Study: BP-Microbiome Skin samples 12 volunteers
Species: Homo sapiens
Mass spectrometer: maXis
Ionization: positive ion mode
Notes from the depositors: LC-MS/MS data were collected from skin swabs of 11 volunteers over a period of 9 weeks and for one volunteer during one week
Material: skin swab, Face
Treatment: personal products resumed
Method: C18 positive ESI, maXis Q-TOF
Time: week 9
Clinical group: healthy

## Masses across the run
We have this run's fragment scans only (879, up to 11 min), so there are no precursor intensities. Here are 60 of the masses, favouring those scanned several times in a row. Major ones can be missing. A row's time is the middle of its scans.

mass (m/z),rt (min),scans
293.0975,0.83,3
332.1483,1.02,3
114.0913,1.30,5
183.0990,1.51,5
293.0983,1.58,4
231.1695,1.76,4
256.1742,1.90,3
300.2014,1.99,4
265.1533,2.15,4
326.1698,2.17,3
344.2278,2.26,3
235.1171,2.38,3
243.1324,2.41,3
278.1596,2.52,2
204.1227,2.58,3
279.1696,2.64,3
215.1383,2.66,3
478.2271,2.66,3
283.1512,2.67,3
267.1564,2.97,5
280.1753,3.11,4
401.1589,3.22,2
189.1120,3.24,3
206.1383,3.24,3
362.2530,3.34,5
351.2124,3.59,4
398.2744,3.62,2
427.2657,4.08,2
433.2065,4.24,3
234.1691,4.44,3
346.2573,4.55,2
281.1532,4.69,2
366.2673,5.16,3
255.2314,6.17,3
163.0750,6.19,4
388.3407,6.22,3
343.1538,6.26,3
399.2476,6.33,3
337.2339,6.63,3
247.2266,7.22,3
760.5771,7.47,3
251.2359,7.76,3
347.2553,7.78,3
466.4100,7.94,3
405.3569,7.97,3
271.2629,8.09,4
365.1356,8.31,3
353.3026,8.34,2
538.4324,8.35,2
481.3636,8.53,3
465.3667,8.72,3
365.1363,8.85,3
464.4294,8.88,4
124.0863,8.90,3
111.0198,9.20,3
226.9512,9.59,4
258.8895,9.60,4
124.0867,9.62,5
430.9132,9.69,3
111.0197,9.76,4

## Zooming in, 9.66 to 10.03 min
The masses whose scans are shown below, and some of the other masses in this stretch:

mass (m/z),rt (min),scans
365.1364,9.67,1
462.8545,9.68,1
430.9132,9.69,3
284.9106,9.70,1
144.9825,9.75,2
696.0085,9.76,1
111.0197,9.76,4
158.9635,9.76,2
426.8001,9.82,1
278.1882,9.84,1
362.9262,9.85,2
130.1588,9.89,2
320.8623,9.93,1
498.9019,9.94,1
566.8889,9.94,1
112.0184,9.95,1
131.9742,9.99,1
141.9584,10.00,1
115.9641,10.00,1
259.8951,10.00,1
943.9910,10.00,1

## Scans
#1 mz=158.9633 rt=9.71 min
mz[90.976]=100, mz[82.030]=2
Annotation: Likely salt cluster ion. A better scan would help confirm this.

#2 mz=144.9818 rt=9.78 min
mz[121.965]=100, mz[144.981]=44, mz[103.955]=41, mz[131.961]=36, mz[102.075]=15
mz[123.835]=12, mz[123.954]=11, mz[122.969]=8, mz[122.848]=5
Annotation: Likely inorganic or metal-containing ion.

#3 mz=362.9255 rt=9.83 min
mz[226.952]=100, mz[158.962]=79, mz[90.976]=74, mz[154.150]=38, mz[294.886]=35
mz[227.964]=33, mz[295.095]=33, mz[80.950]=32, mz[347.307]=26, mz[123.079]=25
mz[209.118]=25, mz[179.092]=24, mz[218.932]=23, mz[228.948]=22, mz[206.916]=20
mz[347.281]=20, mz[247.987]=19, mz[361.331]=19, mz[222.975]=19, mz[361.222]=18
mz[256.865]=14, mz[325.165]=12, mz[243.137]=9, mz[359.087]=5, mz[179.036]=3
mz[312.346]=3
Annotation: Likely salt cluster ion. A better scan would help confirm this.

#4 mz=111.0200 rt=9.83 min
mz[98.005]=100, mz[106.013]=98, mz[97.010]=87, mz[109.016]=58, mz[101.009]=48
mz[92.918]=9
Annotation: Tentative composition C2H8O3P+. A better scan would help confirm this.

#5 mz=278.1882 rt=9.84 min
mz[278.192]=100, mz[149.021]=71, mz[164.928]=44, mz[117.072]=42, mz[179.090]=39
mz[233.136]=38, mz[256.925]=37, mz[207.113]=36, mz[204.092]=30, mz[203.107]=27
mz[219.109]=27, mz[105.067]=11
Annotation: The ion is C20H24N+. A better scan would help confirm this. Some main peaks are unassigned, so the spectrum may be mixed.

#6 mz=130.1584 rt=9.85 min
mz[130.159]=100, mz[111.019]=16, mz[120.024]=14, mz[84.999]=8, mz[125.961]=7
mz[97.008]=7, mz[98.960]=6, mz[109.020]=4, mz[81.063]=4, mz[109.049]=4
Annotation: Tentative composition C8H20N+. A better scan would help confirm this.

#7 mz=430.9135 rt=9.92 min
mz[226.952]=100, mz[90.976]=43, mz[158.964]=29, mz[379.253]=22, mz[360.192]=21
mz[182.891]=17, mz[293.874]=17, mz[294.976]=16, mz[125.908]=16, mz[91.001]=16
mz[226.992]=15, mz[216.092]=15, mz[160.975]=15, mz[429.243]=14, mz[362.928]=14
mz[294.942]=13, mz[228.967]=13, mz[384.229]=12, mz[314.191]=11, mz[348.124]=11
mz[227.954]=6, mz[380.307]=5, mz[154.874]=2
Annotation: Likely salt cluster ion. A better scan would help confirm this.

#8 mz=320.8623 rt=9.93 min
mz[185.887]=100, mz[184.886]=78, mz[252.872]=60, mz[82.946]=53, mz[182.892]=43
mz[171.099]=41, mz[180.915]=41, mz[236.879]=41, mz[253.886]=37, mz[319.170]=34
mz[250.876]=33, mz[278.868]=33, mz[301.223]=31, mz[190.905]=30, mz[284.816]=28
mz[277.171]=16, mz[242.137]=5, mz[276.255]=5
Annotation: Likely inorganic or metal-containing ion. A better scan would help confirm this.

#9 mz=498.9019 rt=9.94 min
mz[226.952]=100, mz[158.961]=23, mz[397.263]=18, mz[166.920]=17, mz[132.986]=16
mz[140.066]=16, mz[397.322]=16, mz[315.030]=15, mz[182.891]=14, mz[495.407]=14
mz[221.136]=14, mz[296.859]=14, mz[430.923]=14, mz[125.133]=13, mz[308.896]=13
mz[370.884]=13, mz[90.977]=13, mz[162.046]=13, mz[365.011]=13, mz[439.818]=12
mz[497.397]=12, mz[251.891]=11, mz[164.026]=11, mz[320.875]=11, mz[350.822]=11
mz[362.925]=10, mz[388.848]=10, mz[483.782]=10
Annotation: Likely salt cluster ion. A better scan would help confirm this.

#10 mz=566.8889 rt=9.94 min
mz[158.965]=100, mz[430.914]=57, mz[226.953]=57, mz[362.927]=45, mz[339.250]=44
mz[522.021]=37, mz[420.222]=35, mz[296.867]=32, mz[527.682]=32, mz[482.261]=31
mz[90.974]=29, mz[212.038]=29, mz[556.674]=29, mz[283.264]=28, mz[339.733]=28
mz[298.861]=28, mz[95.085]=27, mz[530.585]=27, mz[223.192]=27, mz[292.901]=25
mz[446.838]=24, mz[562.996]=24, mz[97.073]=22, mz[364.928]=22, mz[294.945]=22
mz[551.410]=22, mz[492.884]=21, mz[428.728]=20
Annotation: Likely salt cluster ion. A better scan would help confirm this.

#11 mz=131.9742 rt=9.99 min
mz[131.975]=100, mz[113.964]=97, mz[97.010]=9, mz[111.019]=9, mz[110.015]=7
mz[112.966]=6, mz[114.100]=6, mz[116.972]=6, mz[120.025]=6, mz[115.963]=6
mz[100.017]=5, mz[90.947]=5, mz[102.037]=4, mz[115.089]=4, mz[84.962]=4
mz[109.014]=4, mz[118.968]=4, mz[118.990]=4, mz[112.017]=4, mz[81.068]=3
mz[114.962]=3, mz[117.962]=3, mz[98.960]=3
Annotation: Likely inorganic or metal-containing ion.

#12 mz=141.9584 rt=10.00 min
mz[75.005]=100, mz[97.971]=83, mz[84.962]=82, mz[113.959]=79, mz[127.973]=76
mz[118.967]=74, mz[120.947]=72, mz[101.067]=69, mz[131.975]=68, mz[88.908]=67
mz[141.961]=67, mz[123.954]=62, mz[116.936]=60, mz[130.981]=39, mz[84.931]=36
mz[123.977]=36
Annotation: Likely inorganic or metal-containing ion. A better scan would help confirm this.

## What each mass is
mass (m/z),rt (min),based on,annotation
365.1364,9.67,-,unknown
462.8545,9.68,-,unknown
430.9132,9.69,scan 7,probably a salt cluster ion
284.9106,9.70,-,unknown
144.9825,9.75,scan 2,probably an inorganic or metal-containing ion
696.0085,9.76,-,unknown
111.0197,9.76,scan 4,tentatively C2H8O3P+
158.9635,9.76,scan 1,probably a salt cluster ion
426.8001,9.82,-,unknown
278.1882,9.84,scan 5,probably C20H24N+ (the spectrum may be mixed)
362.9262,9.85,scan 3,probably a salt cluster ion
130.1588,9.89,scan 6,tentatively C8H20N+
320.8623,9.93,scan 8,probably an inorganic or metal-containing ion
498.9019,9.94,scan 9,probably a salt cluster ion
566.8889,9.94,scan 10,probably a salt cluster ion
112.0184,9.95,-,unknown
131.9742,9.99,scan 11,probably an inorganic or metal-containing ion
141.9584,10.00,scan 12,probably an inorganic or metal-containing ion
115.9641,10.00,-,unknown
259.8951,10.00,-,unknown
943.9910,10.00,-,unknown